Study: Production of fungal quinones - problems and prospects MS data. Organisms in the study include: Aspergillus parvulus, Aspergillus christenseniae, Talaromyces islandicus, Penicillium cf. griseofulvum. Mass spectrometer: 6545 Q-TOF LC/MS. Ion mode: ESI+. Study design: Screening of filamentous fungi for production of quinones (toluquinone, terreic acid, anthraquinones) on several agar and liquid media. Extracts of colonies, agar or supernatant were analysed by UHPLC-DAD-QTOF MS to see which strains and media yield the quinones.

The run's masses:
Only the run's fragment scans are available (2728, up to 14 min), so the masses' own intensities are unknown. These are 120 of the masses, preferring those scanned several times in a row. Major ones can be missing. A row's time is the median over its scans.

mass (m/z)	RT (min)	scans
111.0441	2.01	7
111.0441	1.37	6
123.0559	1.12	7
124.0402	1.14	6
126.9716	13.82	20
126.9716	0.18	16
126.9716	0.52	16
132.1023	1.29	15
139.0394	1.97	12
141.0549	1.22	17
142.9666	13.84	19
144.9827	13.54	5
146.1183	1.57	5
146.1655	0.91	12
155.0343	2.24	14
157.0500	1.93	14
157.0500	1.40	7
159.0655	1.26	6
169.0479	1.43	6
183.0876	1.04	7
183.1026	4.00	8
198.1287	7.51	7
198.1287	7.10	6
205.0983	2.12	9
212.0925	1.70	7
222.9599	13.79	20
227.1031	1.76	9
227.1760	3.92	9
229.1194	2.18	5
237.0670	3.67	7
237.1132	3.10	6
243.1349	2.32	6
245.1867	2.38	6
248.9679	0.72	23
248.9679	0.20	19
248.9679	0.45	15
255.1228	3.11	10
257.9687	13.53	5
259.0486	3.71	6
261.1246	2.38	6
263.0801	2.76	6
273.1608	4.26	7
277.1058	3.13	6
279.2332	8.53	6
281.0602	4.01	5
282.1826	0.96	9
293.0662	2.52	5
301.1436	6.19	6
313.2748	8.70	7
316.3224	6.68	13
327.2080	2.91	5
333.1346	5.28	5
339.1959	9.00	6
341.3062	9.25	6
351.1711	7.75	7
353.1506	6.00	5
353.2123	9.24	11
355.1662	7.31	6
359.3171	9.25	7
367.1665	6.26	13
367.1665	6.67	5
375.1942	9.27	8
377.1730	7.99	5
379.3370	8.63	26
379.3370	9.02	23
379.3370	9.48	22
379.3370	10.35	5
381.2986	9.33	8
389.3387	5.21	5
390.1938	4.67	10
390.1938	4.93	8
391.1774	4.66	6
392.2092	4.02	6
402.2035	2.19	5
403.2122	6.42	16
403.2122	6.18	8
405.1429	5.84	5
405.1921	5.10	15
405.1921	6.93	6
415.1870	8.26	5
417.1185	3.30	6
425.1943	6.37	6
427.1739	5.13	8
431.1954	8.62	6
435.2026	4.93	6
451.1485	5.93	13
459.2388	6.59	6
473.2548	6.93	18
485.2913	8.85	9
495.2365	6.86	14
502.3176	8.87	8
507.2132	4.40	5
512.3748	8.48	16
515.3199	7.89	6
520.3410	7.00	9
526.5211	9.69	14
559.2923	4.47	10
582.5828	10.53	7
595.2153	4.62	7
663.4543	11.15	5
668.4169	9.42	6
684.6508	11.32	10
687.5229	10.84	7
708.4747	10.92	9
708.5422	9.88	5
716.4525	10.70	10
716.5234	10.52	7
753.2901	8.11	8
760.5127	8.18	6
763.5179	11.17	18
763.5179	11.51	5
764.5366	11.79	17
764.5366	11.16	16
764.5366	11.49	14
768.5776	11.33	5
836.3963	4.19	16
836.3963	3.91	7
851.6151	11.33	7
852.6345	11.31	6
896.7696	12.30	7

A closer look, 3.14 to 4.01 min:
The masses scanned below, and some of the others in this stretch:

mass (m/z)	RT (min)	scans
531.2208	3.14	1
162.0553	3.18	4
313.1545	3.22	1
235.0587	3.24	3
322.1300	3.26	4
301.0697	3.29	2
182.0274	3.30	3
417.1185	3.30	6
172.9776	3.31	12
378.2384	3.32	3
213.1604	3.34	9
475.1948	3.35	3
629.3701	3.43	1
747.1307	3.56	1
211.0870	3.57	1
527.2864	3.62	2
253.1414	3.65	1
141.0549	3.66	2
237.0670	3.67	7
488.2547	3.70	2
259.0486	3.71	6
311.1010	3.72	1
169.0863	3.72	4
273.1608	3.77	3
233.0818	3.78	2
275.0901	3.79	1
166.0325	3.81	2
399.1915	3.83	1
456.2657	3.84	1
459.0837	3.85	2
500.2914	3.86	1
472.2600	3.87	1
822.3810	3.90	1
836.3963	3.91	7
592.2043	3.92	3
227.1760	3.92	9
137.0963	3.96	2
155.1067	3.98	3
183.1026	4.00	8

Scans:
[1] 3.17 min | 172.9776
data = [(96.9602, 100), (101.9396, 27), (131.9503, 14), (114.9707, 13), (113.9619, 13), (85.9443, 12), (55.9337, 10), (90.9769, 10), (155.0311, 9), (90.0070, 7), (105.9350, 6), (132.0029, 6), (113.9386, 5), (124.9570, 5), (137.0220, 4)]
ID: Likely inorganic or metal-containing ion.

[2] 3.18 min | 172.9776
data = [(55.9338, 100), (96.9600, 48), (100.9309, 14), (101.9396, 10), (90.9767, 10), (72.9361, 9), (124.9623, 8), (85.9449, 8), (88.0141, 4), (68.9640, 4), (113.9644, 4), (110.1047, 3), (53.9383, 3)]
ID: Likely inorganic or metal-containing ion.

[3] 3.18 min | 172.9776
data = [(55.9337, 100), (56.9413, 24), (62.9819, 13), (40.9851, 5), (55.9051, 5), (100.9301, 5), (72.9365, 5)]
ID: Likely inorganic or metal-containing ion.

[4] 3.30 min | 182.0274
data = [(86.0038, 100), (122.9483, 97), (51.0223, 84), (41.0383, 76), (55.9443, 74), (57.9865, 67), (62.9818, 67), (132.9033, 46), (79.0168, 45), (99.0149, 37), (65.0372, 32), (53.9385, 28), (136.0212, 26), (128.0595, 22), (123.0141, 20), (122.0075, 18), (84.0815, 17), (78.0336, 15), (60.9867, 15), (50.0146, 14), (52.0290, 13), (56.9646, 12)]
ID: Ion formula probably C8H8NO2S+.

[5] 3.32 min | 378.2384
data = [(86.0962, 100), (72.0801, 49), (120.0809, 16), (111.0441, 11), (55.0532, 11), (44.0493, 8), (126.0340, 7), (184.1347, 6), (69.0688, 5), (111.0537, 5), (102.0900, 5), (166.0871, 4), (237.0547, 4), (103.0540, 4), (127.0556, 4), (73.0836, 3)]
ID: Likely formula C20H31N3O4 ([M+H]+, ion C20H32N3O4+). Likely class: Polypeptides.
Chance of each structure for C20H31N3O4 [M+H]+:
Ile-Val-Phe, CCC(C)C(N)C(=O)NC(C(=O)NC(Cc1ccccc1)C(=O)O)C(C)C 25%
not listed 75%
Fragment ions:
120.0809 C8H10N+
111.0537 C5H7N2O+
111.0441 C6H7O2+
102.0900 C5H12NO+
86.0962 C5H12N+
72.0801 C4H10N+
69.0688 C5H9+
55.0532 C4H7+
44.0493 C2H6N+

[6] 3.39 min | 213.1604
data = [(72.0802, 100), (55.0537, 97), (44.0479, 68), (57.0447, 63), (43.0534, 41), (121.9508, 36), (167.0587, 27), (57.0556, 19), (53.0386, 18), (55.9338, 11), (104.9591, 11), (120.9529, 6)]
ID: Likely formula C11H20N2O2 ([M+H]+, ion C11H21N2O2+). Likely class: Carboxylic acids and derivatives.
Fragment ions:
72.0802 C4H10N+
57.0447 C2H5N2+
55.0537 C4H7+
53.0386 C4H5+
43.0534 C3H7+

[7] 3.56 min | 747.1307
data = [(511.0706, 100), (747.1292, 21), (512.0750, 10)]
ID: Tentative formulas, best first: C29H31O23+, score 0.11.

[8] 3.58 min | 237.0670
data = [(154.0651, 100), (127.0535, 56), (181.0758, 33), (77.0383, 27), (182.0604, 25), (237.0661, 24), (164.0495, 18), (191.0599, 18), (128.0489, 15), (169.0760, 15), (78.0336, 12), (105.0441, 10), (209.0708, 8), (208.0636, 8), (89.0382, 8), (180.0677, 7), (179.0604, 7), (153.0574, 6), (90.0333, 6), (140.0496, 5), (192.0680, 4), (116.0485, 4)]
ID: Composition C14H9N2O2+; not identified further.
Fragment ions:
237.0661 precursor
209.0708 C13H9N2O+
191.0599 C13H7N2+
182.0604 C12H8NO+
181.0758 C12H9N2+
179.0604 C12H7N2+
154.0651 C11H8N+
140.0496 C10H6N+
128.0489 C9H6N+
127.0535 C10H7+
105.0441 C6H5N2+
90.0333 C6H4N+
89.0382 C7H5+
78.0336 C5H4N+
77.0383 C6H5+

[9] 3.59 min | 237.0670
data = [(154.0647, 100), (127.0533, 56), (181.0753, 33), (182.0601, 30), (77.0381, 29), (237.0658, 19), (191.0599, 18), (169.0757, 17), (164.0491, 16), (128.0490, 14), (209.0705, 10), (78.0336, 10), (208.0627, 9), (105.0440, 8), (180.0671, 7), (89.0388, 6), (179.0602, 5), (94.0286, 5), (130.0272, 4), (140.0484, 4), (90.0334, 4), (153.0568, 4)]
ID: Composition C14H9N2O2+; not identified further.
Fragment ions:
237.0658 precursor
209.0705 C13H9N2O+
191.0599 C13H7N2+
182.0601 C12H8NO+
181.0753 C12H9N2+
179.0602 C12H7N2+
154.0647 C11H8N+
140.0484 C10H6N+
128.0490 C9H6N+
127.0533 C10H7+
105.0440 C6H5N2+
94.0286 C5H4NO+
89.0388 C7H5+
78.0336 C5H4N+
77.0381 C6H5+

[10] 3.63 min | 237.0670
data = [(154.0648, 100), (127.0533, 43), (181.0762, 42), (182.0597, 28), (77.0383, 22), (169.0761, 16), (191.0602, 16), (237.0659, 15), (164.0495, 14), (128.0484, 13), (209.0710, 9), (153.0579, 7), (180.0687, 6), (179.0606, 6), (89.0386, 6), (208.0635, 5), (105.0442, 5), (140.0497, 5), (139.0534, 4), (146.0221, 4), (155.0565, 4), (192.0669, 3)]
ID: Likely formula C14H8N2O2 ([M+H]+, ion C14H9N2O2+).
Chance of each structure for C14H8N2O2 [M+H]+:
Quinolactacide, O=C1c2c([nH]c3ccccc3c2=O)-c2cccn21 48%
1-hydroxy-9-oxo-10H-acridine-4-carbonitrile, N#Cc1ccc(O)c2c(=O)c3ccccc3[nH]c12 3%
not listed 49%
Fragment ions:
237.0659 precursor
209.0710 C13H9N2O+
191.0602 C13H7N2+
182.0597 C12H8NO+
181.0762 C12H9N2+
179.0606 C12H7N2+
154.0648 C11H8N+
140.0497 C10H6N+
139.0534 C11H7+
128.0484 C9H6N+
127.0533 C10H7+
105.0442 C6H5N2+
89.0386 C7H5+
77.0383 C6H5+

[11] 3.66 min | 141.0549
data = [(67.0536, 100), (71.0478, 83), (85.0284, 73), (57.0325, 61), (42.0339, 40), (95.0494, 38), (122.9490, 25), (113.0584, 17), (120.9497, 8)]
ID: Likely formula C7H8O3 ([M+H]+, ion C7H9O3+).
Fragment ions:
113.0584 C6H9O2+
95.0494 C6H7O+
85.0284 C4H5O2+
71.0478 C4H7O+
67.0536 C5H7+
57.0325 C3H5O+

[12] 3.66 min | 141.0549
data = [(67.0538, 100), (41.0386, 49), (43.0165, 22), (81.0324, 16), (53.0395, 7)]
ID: Likely formula C7H8O3 ([M+H]+, ion C7H9O3+).
Fragment ions:
81.0324 C5H5O+
67.0538 C5H7+
53.0395 C4H5+
43.0165 C2H3O+
41.0386 C3H5+

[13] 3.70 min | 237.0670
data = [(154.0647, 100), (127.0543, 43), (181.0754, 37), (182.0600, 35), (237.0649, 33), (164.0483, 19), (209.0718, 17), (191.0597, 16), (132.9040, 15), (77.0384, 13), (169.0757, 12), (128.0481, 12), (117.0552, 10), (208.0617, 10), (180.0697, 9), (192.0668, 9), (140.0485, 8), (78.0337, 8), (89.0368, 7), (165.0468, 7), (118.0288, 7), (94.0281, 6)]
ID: Composition C14H9N2O2+; not identified further.
Fragment ions:
237.0649 precursor
191.0597 C13H7N2+
182.0600 C12H8NO+
181.0754 C12H9N2+
154.0647 C11H8N+
140.0485 C10H6N+
128.0481 C9H6N+
127.0543 C10H7+
118.0288 C7H4NO+
94.0281 C5H4NO+
78.0337 C5H4N+
77.0384 C6H5+

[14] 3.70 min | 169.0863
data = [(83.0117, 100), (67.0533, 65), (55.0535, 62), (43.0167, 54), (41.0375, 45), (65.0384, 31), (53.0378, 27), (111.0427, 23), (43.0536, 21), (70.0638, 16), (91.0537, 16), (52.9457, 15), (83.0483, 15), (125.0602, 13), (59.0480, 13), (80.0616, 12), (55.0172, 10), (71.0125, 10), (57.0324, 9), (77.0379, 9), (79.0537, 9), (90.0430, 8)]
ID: Formula only (level 4): C9H12O3, [M+H]+.
Fragment ions:
125.0602 C7H9O2+
111.0427 C6H7O2+
91.0537 C7H7+
83.0483 C5H7O+
83.0117 C4H3O2+
79.0537 C6H7+
77.0379 C6H5+
71.0125 C3H3O2+
67.0533 C5H7+
65.0384 C5H5+
59.0480 C3H7O+
57.0324 C3H5O+
55.0535 C4H7+
55.0172 C3H3O+
53.0378 C4H5+
43.0536 C3H7+
43.0167 C2H3O+
41.0375 C3H5+

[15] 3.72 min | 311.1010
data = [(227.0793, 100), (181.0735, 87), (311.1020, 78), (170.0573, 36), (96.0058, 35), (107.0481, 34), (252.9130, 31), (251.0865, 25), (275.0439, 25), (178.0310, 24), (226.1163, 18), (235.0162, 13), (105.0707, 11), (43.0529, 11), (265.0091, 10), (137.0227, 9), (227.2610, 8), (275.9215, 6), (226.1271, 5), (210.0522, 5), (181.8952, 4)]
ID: Small ions: 43.0529 C3H7+. Tentative formulas, best first: C10H20N2O7P+, score 0.09.

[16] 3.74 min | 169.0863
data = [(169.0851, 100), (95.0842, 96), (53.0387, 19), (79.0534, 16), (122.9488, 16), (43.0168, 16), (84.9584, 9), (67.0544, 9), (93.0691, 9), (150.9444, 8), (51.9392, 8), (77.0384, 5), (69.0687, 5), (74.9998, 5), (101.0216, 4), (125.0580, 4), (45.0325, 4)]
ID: Composition C9H13O3+; not identified further.
Fragment ions:
169.0851 precursor
95.0842 C7H11+
93.0691 C7H9+
79.0534 C6H7+
77.0384 C6H5+
69.0687 C5H9+
67.0544 C5H7+
53.0387 C4H5+
43.0168 C2H3O+

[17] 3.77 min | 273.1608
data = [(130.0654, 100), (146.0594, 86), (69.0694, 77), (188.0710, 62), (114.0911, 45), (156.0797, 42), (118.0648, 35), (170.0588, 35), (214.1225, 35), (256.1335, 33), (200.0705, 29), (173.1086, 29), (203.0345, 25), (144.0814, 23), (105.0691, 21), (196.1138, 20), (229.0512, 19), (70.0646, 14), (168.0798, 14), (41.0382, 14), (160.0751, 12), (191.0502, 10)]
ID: Likely formula C16H20N2O2 ([M+H]+, ion C16H21N2O2+).
Chance of each structure for C16H20N2O2 [M+H]+:
2-amino-3-[1-(3-methylbut-2-enyl)indol-3-yl]propanoic acid, CC(C)=CCn1cc(CC(N)C(=O)O)c2ccccc21 5%
CC(C)=CCc1cccc2[nH]cc(CC(N)C(=O)O)c12 4%
7-(3-methylbut-2-enyl)-tryptophan, CC(C)=CCc1cccc2c(CC(N)C(=O)O)c[nH]c12 3%
R-n-dmat, C=CC(C)(C)n1cc(CC(N)C(=O)O)c2ccccc21 3%
not listed 85%
Fragment ions:
256.1335 C16H18NO2+
214.1225 C14H16NO+
200.0705 C12H10NO2+
188.0710 C11H10NO2+
170.0588 C11H8NO+
168.0798 C12H10N+
160.0751 C10H10NO+
156.0797 C11H10N+
146.0594 C9H8NO+
144.0814 C10H10N+
130.0654 C9H8N+
118.0648 C8H8N+
114.0911 C6H12NO+
105.0691 C8H9+
70.0646 C4H8N+
69.0694 C5H9+
41.0382 C3H5+

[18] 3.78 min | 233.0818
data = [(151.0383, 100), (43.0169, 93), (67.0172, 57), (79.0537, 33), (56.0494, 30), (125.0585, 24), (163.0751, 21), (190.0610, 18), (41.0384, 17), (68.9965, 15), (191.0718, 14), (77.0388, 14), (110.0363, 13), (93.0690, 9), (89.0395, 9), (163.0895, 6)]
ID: Likely formula C13H12O4 ([M+H]+, ion C13H13O4+). Likely class: Benzopyrans.
Fragment ions:
190.0610 C11H10O3+•
163.0751 C10H11O2+
151.0383 C8H7O3+
125.0585 C7H9O2+
110.0363 C6H6O2+•
93.0690 C7H9+
79.0537 C6H7+
77.0388 C6H5+
68.9965 C3HO2+
67.0172 C4H3O+
43.0169 C2H3O+
41.0384 C3H5+

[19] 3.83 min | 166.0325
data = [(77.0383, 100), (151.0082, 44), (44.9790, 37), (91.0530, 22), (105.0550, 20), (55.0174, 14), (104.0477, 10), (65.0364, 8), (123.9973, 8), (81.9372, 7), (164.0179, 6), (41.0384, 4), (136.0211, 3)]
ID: Ion formula probably C8H8NOS+.
Fragment ions:
151.0082 C7H5NOS+•
91.0530 C7H7+
77.0383 C6H5+
55.0174 C3H3O+
44.9790 CHS+

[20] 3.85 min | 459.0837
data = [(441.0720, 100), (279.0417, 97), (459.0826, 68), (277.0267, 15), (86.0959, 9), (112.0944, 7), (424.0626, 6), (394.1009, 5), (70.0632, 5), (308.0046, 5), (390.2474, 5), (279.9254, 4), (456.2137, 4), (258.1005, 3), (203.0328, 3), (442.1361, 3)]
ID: Precursor loses H2O to 441.0720. Small ions: 86.0959 C5H12N+.

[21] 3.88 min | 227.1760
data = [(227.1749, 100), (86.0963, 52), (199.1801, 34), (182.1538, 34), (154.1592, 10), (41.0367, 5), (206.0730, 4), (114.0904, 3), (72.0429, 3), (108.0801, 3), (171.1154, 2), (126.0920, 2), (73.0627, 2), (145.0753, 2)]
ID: Composition C12H23N2O2+; not identified further. Likely class: Carboxylic acids and derivatives.
Fragment ions:
227.1749 precursor
199.1801 C11H23N2O+
182.1538 C11H20NO+
154.1592 C10H20N+
126.0920 C7H12NO+
114.0904 C6H12NO+
108.0801 C7H10N+
86.0963 C5H12N+

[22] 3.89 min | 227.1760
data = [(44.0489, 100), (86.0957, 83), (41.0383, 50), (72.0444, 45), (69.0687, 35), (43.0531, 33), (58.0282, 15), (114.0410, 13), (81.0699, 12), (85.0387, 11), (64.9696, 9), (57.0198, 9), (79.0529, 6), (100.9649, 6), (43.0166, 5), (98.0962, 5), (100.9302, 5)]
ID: Likely formula C12H22N2O2 ([M+H]+, ion C12H23N2O2+). Likely class: Carboxylic acids and derivatives.
Chance of each structure for C12H22N2O2 [M+H]+:
Cyclo(L-leucyl-leucyl), CC(C)CC1NC(=O)C(CC(C)C)NC1=O 15%
Cyclo-(Leu-Ile), CCC(C)C1N=C(O)C(CC(C)C)N=C1O 10%
not listed 75%
Fragment ions:
98.0962 C6H12N+
86.0957 C5H12N+
85.0387 C3H5N2O+
81.0699 C6H9+
79.0529 C6H7+
72.0444 C3H6NO+
69.0687 C5H9+
58.0282 C2H4NO+
44.0489 C2H6N+
43.0531 C3H7+
43.0166 C2H3O+
41.0383 C3H5+

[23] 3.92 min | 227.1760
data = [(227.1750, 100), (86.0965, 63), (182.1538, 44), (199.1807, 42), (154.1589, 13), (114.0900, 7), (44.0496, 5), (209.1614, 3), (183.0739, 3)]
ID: Composition C12H23N2O2+; not identified further.
Fragment ions:
227.1750 precursor
199.1807 C11H23N2O+
182.1538 C11H20NO+
154.1589 C10H20N+
114.0900 C6H12NO+
86.0965 C5H12N+
44.0496 C2H6N+

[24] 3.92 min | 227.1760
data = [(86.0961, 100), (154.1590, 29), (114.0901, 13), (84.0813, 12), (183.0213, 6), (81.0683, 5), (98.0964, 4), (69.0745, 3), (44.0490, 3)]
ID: Likely formula C12H22N2O2 ([M+H]+, ion C12H23N2O2+).
Chance of each structure for C12H22N2O2 [M+H]+:
Cyclo(L-leucyl-leucyl), CC(C)CC1NC(=O)C(CC(C)C)NC1=O 51%
Cyclo-(Leu-Ile), CCC(C)C1N=C(O)C(CC(C)C)N=C1O 4%
not listed 45%
Fragment ions:
154.1590 C10H20N+
114.0901 C6H12NO+
98.0964 C6H12N+
86.0961 C5H12N+
84.0813 C5H10N+

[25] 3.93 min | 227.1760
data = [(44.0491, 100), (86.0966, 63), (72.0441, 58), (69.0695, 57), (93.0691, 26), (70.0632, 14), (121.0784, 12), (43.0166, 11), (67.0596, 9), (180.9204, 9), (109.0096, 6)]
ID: Likely formula C12H22N2O2 ([M+H]+, ion C12H23N2O2+).
Chance of each structure for C12H22N2O2 [M+H]+:
Cyclo(L-leucyl-leucyl), CC(C)CC1NC(=O)C(CC(C)C)NC1=O 26%
Cyclo-(Leu-Ile), CCC(C)C1N=C(O)C(CC(C)C)N=C1O 19%
not listed 55%
Fragment ions:
93.0691 C7H9+
86.0966 C5H12N+
72.0441 C3H6NO+
69.0695 C5H9+
44.0491 C2H6N+
43.0166 C2H3O+

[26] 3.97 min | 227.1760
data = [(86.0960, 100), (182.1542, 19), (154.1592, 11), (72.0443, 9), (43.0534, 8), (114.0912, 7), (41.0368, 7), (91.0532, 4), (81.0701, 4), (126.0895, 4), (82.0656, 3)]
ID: Composition C12H23N2O2+; not identified further.
Fragment ions:
182.1542 C11H20NO+
154.1592 C10H20N+
114.0912 C6H12NO+
91.0532 C7H7+
86.0960 C5H12N+
81.0701 C6H9+
72.0443 C3H6NO+
43.0534 C3H7+

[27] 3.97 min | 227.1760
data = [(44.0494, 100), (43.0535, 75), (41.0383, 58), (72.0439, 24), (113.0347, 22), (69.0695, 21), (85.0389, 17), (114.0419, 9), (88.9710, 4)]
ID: Likely formula C12H22N2O2 ([M+H]+, ion C12H23N2O2+).
Chance of each structure for C12H22N2O2 [M+H]+:
Cyclo(L-leucyl-leucyl), CC(C)CC1NC(=O)C(CC(C)C)NC1=O 15%
Cyclo-(Leu-Ile), CCC(C)C1N=C(O)C(CC(C)C)N=C1O 10%
not listed 75%
Fragment ions:
113.0347 C4H5N2O2+
85.0389 C3H5N2O+
72.0439 C3H6NO+
69.0695 C5H9+
44.0494 C2H6N+
43.0535 C3H7+
41.0383 C3H5+

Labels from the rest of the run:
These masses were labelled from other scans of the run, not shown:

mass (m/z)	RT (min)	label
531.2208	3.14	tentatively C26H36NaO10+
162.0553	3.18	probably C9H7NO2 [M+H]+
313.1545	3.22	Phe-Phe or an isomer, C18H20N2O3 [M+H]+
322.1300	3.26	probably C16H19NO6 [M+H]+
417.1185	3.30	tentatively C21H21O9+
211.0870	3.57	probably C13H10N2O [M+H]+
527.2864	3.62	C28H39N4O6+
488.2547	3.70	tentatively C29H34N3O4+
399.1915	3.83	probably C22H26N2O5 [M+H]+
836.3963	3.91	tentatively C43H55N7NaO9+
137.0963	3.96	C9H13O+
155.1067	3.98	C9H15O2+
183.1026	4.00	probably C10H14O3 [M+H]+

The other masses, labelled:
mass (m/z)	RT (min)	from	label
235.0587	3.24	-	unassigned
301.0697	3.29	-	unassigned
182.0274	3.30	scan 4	tentatively C8H8NO2S+
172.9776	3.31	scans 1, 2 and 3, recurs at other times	probably an inorganic or metal-containing ion (perhaps background, or a peak's tail)
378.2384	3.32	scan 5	probably C20H31N3O4 [M+H]+
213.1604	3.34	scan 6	probably C11H20N2O2 [M+H]+
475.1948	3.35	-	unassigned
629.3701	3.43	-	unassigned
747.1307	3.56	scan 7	unassigned
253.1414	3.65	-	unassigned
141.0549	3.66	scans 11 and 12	probably C7H8O3 [M+H]+
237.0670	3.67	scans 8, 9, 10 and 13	probably C14H8N2O2 [M+H]+
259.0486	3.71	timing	probably [M+Na]+ of the molecule that gives 237.0670 (C14H8N2O2)
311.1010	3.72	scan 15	unassigned
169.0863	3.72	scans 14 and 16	probably C9H12O3 [M+H]+
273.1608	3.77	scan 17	probably C16H20N2O2 [M+H]+
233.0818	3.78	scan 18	probably C13H12O4 [M+H]+
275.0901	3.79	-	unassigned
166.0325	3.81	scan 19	tentatively C8H8NOS+
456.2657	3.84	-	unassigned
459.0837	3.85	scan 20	unassigned
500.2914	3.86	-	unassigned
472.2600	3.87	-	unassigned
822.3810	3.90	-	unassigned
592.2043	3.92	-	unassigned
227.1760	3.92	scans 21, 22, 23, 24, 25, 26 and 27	probably C12H22N2O2 [M+H]+

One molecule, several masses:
- At 3.67 min, 2 masses probably come from one molecule, C14H8N2O2: 237.0670 [M+H]+ and 259.0486 [M+Na]+.